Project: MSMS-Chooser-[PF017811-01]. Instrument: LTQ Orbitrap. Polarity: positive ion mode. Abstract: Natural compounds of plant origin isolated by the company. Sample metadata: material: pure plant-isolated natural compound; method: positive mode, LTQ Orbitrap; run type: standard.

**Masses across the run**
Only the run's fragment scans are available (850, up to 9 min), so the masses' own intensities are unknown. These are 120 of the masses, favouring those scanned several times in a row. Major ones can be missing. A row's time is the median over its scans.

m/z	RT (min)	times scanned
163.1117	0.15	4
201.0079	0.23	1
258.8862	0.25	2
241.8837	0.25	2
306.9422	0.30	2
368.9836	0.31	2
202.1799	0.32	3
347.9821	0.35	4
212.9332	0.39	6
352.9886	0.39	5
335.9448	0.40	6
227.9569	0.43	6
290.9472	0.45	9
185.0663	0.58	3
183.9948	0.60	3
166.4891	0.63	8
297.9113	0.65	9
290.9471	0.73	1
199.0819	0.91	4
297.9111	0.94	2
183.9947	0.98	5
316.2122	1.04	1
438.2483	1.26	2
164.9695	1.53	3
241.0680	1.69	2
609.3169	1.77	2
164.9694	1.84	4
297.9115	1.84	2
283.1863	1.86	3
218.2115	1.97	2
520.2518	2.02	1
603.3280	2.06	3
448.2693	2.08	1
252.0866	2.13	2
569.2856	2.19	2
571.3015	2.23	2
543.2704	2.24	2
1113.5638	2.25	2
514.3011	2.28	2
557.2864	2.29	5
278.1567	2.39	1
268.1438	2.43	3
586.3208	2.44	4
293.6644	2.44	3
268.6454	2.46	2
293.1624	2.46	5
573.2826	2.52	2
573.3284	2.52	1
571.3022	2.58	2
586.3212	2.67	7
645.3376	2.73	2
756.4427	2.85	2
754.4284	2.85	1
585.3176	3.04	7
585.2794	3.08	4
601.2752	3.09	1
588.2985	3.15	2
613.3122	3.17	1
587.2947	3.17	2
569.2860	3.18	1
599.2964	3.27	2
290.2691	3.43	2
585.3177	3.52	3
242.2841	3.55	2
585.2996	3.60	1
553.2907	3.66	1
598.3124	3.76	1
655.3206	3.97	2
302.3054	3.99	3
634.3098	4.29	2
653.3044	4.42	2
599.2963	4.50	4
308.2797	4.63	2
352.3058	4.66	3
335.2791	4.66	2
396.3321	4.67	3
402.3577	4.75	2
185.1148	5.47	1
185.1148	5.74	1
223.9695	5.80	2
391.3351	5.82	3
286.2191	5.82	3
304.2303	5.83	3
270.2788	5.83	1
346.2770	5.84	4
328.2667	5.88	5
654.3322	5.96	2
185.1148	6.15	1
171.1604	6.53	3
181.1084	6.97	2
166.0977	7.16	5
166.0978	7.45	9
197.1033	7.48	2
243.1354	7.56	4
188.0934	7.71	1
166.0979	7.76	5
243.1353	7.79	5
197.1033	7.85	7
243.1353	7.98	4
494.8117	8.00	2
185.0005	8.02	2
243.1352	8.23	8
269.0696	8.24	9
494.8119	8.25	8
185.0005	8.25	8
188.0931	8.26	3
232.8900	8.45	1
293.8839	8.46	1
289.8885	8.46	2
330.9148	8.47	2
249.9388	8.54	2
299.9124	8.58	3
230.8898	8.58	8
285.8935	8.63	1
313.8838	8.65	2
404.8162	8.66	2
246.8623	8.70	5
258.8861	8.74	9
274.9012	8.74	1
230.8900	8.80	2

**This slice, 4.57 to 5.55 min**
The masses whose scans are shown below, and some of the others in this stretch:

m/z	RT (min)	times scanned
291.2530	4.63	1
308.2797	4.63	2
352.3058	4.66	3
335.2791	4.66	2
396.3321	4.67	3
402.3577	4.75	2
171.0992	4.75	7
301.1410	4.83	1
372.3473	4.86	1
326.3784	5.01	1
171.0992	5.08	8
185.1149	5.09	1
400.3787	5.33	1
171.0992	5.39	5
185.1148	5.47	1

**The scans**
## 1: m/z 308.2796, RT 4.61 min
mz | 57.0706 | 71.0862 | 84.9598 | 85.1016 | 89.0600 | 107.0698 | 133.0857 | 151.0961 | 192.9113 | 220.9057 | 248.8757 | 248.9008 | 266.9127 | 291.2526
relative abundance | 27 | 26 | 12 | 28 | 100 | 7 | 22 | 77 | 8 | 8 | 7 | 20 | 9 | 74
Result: Fragments: 291.2526 C16H35O4+, 151.0961 C6H15O4+. Likely formula C16H34O4 ([M+NH4]+, ion C16H38NO4+). Confidence 0.94.
Chance of each structure for C16H34O4 [M+NH4]+: 49% 2-[2-(2-decoxyethoxy)ethoxy]ethanol, CCCCCCCCCCOCCOCCOCCO; 14% 2-[2-[2-(8-methylnonoxy)ethoxy]ethoxy]ethanol, CC(C)CCCCCCCOCCOCCOCCO; 6% 2-[2-[2-(3-methylnonoxy)ethoxy]ethoxy]ethanol, CCCCCCC(C)CCOCCOCCOCCO; 4% 2-[2-[2-(7-methylnonoxy)ethoxy]ethoxy]ethanol, CCC(C)CCCCCCOCCOCCOCCO; 27% not listed

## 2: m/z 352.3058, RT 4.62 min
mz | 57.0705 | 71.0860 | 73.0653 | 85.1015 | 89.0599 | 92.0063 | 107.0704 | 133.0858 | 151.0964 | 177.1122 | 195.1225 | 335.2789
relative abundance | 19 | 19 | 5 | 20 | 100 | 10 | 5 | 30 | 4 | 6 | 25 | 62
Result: Likely formula C18H38O5 ([M+NH4]+, ion C18H42NO5+). Confidence 0.97. Class: Organooxygen compounds.
Chance of each structure for C18H38O5 [M+NH4]+: 37% 2-[2-[2-(2-decoxyethoxy)ethoxy]ethoxy]ethanol, CCCCCCCCCCOCCOCCOCCOCCO; 5% 2-[2-[2-[2-(8-methylnonoxy)ethoxy]ethoxy]ethoxy]ethanol, CC(C)CCCCCCCOCCOCCOCCOCCO; 58% not listed

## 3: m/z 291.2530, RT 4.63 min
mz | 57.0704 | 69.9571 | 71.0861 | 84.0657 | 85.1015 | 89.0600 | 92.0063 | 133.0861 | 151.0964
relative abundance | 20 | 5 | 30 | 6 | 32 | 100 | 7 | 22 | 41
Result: Elutes with scan 1, and the two masses fit one molecule, C16H34O4, as [M+NH4]+ there and [M+H]+ here. That would make the ion C16H35O4+.

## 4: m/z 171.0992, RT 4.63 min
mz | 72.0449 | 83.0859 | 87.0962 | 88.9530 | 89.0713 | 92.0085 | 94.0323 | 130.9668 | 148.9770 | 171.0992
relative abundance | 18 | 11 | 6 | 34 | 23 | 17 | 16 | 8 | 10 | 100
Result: No formula scored well. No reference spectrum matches.

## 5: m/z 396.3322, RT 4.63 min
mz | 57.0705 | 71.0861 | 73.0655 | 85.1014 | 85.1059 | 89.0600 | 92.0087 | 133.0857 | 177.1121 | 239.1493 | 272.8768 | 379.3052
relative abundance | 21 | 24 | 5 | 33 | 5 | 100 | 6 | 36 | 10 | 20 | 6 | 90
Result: Neutral losses: NH3 to 379.3052. Tentatively 2-[2-[2-[2-(2-decoxyethoxy)ethoxy]ethoxy]ethoxy]ethanol, CCCCCCCCCCOCCOCCOCCOCCOCCO or a related isomer (C20H42O6, [M+NH4]+). Confidence 0.51. Class: Organooxygen compounds.

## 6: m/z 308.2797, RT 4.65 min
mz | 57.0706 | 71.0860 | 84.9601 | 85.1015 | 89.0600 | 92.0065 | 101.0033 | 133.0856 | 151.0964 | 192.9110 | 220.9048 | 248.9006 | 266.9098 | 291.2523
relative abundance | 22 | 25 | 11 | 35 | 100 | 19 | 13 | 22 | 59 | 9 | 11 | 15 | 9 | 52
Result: Peaks explained: 291.2523 C16H35O4+, 151.0964 C6H15O4+. Likely formula C16H34O4 ([M+NH4]+, ion C16H38NO4+). Confidence 0.93.
Chance of each structure for C16H34O4 [M+NH4]+: 49% 2-[2-(2-decoxyethoxy)ethoxy]ethanol, CCCCCCCCCCOCCOCCOCCO; 14% 2-[2-[2-(8-methylnonoxy)ethoxy]ethoxy]ethanol, CC(C)CCCCCCCOCCOCCOCCO; 6% 2-[2-[2-(3-methylnonoxy)ethoxy]ethoxy]ethanol, CCCCCCC(C)CCOCCOCCOCCO; 4% 2-[2-[2-(7-methylnonoxy)ethoxy]ethoxy]ethanol, CCC(C)CCCCCCOCCOCCOCCO; 27% not listed

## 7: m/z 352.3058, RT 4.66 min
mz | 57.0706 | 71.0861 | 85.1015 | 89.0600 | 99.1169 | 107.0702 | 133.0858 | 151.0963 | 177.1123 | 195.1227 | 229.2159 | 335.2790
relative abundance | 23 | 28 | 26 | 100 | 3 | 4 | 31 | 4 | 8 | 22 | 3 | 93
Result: Assigned product ions: 335.2790 C18H39O5+, 85.1015 C6H13+, 71.0861 C5H11+. Likely formula C18H38O5 ([M+NH4]+, ion C18H42NO5+). Confidence 0.97.
Chance of each structure for C18H38O5 [M+NH4]+: 37% 2-[2-[2-(2-decoxyethoxy)ethoxy]ethoxy]ethanol, CCCCCCCCCCOCCOCCOCCOCCO; 5% 2-[2-[2-[2-(8-methylnonoxy)ethoxy]ethoxy]ethoxy]ethanol, CC(C)CCCCCCCOCCOCCOCCOCCO; 58% not listed

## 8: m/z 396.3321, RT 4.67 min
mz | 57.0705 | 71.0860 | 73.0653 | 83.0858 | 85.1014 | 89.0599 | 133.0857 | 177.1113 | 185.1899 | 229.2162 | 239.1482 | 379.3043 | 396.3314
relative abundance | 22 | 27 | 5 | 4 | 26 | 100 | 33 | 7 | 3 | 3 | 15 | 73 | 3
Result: Neutral losses: NH3 to 379.3043. Assigned product ions: 379.3043 C20H43O6+, 89.0599 C4H9O2+. Tentatively 2-[2-[2-[2-(2-decoxyethoxy)ethoxy]ethoxy]ethoxy]ethanol, CCCCCCCCCCOCCOCCOCCOCCOCCO or a related isomer (C20H42O6, [M+NH4]+). Confidence 0.53.

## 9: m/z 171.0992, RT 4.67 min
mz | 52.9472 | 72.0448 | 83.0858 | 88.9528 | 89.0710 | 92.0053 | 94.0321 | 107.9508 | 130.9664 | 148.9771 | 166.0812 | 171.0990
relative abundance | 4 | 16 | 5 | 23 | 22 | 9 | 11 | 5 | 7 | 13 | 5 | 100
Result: No formula scored well. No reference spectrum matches.

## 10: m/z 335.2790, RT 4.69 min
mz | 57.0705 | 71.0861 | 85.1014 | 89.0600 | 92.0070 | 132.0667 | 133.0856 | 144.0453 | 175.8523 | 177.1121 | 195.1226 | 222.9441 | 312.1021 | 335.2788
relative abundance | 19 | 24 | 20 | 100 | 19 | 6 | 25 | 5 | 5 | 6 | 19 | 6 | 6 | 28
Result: Comes out with scan 2, and the two masses fit one molecule, C18H38O5, as [M+NH4]+ there and [M+H]+ here. Fragments: 195.1226 C8H19O5+, 85.1014 C6H13+, 71.0861 C5H11+, 57.0705 C4H9+. Tentatively 2-[2-[2-(2-decoxyethoxy)ethoxy]ethoxy]ethanol, CCCCCCCCCCOCCOCCOCCOCCO or a related isomer (C18H38O5, [M+H]+). Confidence 0.67.

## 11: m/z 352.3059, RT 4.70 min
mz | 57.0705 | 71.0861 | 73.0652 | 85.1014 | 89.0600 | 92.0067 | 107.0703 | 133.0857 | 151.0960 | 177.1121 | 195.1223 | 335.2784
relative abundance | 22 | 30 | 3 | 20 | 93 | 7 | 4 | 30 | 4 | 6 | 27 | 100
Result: Appears at about the same time as scan 10, and together they fit one molecule, C18H38O5, as [M+H]+ there and [M+NH4]+ here. The ion is then C18H42NO5+.
Chance of each structure for C18H38O5 [M+NH4]+: 37% 2-[2-[2-(2-decoxyethoxy)ethoxy]ethoxy]ethanol, CCCCCCCCCCOCCOCCOCCOCCO; 5% 2-[2-[2-[2-(8-methylnonoxy)ethoxy]ethoxy]ethoxy]ethanol, CC(C)CCCCCCCOCCOCCOCCOCCO; 58% not listed

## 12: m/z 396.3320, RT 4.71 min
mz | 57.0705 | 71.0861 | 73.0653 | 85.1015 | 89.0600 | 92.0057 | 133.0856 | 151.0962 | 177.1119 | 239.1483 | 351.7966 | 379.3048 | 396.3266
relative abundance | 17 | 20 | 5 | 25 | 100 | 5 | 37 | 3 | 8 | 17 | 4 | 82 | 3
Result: Neutral losses: NH3 to 379.3048. Fragments: 379.3048 C20H43O6+, 239.1483 C10H23O6+, 133.0856 C6H13O3+, 89.0600 C4H9O2+, 85.1015 C6H13+, 71.0861 C5H11+. Tentatively 2-[2-[2-[2-(2-decoxyethoxy)ethoxy]ethoxy]ethoxy]ethanol, CCCCCCCCCCOCCOCCOCCOCCOCCO or a related isomer (C20H42O6, [M+NH4]+). Confidence 0.51.

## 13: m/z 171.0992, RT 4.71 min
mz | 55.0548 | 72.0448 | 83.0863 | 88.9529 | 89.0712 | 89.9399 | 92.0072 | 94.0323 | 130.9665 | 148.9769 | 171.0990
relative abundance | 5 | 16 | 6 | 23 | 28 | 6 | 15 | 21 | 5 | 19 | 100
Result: No formula scored well. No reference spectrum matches.

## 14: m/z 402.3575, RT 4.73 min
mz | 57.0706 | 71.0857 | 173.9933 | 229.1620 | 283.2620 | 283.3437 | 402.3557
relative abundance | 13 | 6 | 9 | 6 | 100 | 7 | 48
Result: Fragments: 283.2620 C18H35O2+, 71.0857 C5H11+, 57.0706 C4H9+. Composition C23H48NO4+; not identified further. Confidence 0.99.
Chance of each structure for C23H48NO4 [M]+: 37% 2-hexadecanoyloxyethyl-bis(2-hydroxyethyl)-methylazanium, CCCCCCCCCCCCCCCC(=O)OCC[N+](C)(CCO)CCO; 63% not listed

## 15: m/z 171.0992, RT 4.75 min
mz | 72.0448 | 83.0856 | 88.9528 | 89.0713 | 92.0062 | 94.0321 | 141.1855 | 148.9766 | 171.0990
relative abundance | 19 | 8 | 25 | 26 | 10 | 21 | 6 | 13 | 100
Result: No formula scored well. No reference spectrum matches.

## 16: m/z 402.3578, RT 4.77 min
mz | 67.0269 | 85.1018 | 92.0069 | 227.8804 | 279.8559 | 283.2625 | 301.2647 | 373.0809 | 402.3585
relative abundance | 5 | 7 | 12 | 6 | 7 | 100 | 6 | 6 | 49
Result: Peaks explained: 283.2625 C18H35O2+, 85.1018 C6H13+. Tentative composition C23H48NO4+. Confidence 0.65.

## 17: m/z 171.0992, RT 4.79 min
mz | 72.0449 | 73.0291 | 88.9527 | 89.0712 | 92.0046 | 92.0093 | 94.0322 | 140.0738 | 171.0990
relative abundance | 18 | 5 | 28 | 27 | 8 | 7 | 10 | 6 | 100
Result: No formula scored well. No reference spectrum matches.

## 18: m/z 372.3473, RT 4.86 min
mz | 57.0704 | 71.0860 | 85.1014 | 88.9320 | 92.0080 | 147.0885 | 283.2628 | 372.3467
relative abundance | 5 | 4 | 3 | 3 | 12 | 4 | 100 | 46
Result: Assigned ions: 283.2628 C18H35O2+, 57.0704 C4H9+. Likely 2-hexadecanoyloxyethyl-(2-hydroxyethyl)-dimethylazanium, CCCCCCCCCCCCCCCC(=O)OCC[N+](C)(C)CCO or a close isomer (C22H46NO3, [M]+). Confidence 0.71.

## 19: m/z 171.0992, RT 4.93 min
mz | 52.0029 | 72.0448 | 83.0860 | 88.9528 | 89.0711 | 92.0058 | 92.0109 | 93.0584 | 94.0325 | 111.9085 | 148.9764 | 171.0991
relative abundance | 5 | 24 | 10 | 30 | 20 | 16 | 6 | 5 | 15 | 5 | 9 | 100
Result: No formula scored well. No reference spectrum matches.

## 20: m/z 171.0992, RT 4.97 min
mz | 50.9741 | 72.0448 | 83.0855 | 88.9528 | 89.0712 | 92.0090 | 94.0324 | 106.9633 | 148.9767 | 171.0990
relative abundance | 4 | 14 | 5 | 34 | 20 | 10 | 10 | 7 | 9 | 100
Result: No formula scored well. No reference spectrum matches.

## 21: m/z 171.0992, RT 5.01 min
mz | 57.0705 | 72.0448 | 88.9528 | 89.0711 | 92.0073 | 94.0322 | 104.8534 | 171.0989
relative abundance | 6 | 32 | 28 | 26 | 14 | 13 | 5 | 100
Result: By mass alone: 57.0705 C4H9+. No formula scored well. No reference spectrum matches.

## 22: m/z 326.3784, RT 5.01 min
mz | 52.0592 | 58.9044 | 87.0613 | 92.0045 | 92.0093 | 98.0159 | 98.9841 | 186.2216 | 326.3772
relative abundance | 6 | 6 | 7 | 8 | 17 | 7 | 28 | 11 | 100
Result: Tentative composition C22H48N+.

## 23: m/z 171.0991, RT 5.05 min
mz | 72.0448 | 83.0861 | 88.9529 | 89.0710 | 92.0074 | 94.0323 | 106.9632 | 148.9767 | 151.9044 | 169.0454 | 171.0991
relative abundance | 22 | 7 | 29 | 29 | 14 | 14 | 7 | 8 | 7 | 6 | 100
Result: No formula scored well. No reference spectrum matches.

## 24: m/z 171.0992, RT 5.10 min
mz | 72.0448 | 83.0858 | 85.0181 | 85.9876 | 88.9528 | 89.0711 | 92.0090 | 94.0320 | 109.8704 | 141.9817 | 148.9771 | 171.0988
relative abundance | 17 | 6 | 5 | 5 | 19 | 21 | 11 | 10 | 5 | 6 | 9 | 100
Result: No formula scored well. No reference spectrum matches.

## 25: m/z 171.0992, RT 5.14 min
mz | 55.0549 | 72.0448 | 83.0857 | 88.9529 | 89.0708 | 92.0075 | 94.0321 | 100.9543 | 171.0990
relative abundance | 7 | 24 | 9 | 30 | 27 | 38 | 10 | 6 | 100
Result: No formula scored well. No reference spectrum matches.

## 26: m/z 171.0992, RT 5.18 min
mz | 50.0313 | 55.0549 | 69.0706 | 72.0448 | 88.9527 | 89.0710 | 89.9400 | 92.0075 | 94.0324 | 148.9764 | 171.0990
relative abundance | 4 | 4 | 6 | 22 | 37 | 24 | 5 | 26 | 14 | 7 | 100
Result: No formula scored well. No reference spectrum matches.

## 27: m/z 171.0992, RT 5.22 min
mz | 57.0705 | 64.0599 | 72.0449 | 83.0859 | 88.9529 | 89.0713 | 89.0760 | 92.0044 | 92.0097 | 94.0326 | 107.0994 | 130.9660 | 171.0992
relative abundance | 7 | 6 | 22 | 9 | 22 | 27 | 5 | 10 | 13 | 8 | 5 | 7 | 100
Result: By mass alone: 57.0705 C4H9+. No formula scored well. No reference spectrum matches.

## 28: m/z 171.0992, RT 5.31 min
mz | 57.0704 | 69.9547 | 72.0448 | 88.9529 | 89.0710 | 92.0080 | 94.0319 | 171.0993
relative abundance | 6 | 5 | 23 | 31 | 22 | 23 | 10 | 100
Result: By mass alone: 57.0704 C4H9+. No formula scored well. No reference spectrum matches.

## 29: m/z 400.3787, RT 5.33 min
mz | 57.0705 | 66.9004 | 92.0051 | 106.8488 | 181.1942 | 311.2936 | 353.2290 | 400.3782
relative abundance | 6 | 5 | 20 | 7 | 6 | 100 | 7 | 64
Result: Assigned ions: 311.2936 C20H39O2+, 181.1942 C13H25+, 57.0705 C4H9+. Composition C24H50NO3+; not identified further. Confidence 0.90.
Chance of each structure: 16% 2-hydroxyethyl-dimethyl-(2-octadecanoyloxyethyl)azanium, CCCCCCCCCCCCCCCCCC(=O)OCC[N+](C)(C)CCO as [M]+; 3% Lauric anhydride, CCCCCCCCCCCC(=O)OC(=O)CCCCCCCCCCC as [M+NH4]+; 81% not listed

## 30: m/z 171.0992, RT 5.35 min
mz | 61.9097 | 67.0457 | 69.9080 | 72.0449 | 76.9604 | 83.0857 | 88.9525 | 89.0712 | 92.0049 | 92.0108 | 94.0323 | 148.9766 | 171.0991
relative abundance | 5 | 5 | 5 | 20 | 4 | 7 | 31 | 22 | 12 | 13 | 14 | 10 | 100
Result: No formula scored well. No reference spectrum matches.

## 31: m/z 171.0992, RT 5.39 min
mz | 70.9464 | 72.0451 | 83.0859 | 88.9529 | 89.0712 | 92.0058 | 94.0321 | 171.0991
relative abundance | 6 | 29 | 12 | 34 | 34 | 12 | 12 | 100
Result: No formula scored well. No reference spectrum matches.

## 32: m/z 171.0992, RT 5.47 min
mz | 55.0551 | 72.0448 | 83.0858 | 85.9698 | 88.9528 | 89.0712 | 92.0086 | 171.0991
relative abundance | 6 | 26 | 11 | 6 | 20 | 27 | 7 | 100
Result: No formula scored well. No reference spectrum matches.

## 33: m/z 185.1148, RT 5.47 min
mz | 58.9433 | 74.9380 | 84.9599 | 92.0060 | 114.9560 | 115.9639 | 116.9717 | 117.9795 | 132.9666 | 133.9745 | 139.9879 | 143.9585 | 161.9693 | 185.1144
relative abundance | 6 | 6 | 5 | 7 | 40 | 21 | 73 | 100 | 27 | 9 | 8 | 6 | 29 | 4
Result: Likely inorganic or metal-containing ion. Confidence 0.80.

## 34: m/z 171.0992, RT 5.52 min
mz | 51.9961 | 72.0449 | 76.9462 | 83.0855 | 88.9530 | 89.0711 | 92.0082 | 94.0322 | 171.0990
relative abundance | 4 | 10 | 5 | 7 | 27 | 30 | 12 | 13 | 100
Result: No formula scored well. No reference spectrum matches.

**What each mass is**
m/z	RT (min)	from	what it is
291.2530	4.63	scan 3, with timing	probably [M+H]+ of the molecule that gives 308.2797 (C16H34O4)
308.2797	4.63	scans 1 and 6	probably C16H34O4 [M+NH4]+
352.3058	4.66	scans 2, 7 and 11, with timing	probably [M+NH4]+ of the molecule that gives 335.2791 (C18H38O5), usually a lab contaminant
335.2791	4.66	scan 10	tentatively 2-[2-[2-(2-decoxyethoxy)ethoxy]ethoxy]ethanol or an isomer, C18H38O5 [M+H]+, usually a lab contaminant
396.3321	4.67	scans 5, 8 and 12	tentatively 2-[2-[2-[2-(2-decoxyethoxy)ethoxy]ethoxy]ethoxy]ethanol or an isomer, C20H42O6 [M+NH4]+, usually a lab contaminant
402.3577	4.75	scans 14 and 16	C23H48NO4+
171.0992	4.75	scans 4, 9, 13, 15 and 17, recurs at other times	unlabelled (perhaps background, or a peak's tail)
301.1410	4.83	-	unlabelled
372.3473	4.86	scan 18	likely 2-hexadecanoyloxyethyl-(2-hydroxyethyl)-dimethylazanium or an isomer, C22H46NO3 [M]+
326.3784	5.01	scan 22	tentatively C22H48N+
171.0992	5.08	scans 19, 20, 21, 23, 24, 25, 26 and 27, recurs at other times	unlabelled (perhaps background, or a peak's tail)
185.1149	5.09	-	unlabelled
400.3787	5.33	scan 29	C24H50NO3+
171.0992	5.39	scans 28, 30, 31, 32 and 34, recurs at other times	unlabelled (perhaps background, or a peak's tail)
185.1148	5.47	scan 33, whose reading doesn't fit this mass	unlabelled

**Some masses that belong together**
- At 4.63 min, 2 masses probably come from one molecule, C16H34O4: 308.2797 [M+NH4]+ and 291.2530 [M+H]+.
- At 4.66 min, 2 masses probably come from one molecule, tentatively 2-[2-[2-(2-decoxyethoxy)ethoxy]ethoxy]ethanol or an isomer (C18H38O5), usually a lab contaminant: 335.2791 [M+H]+ and 352.3058 [M+NH4]+.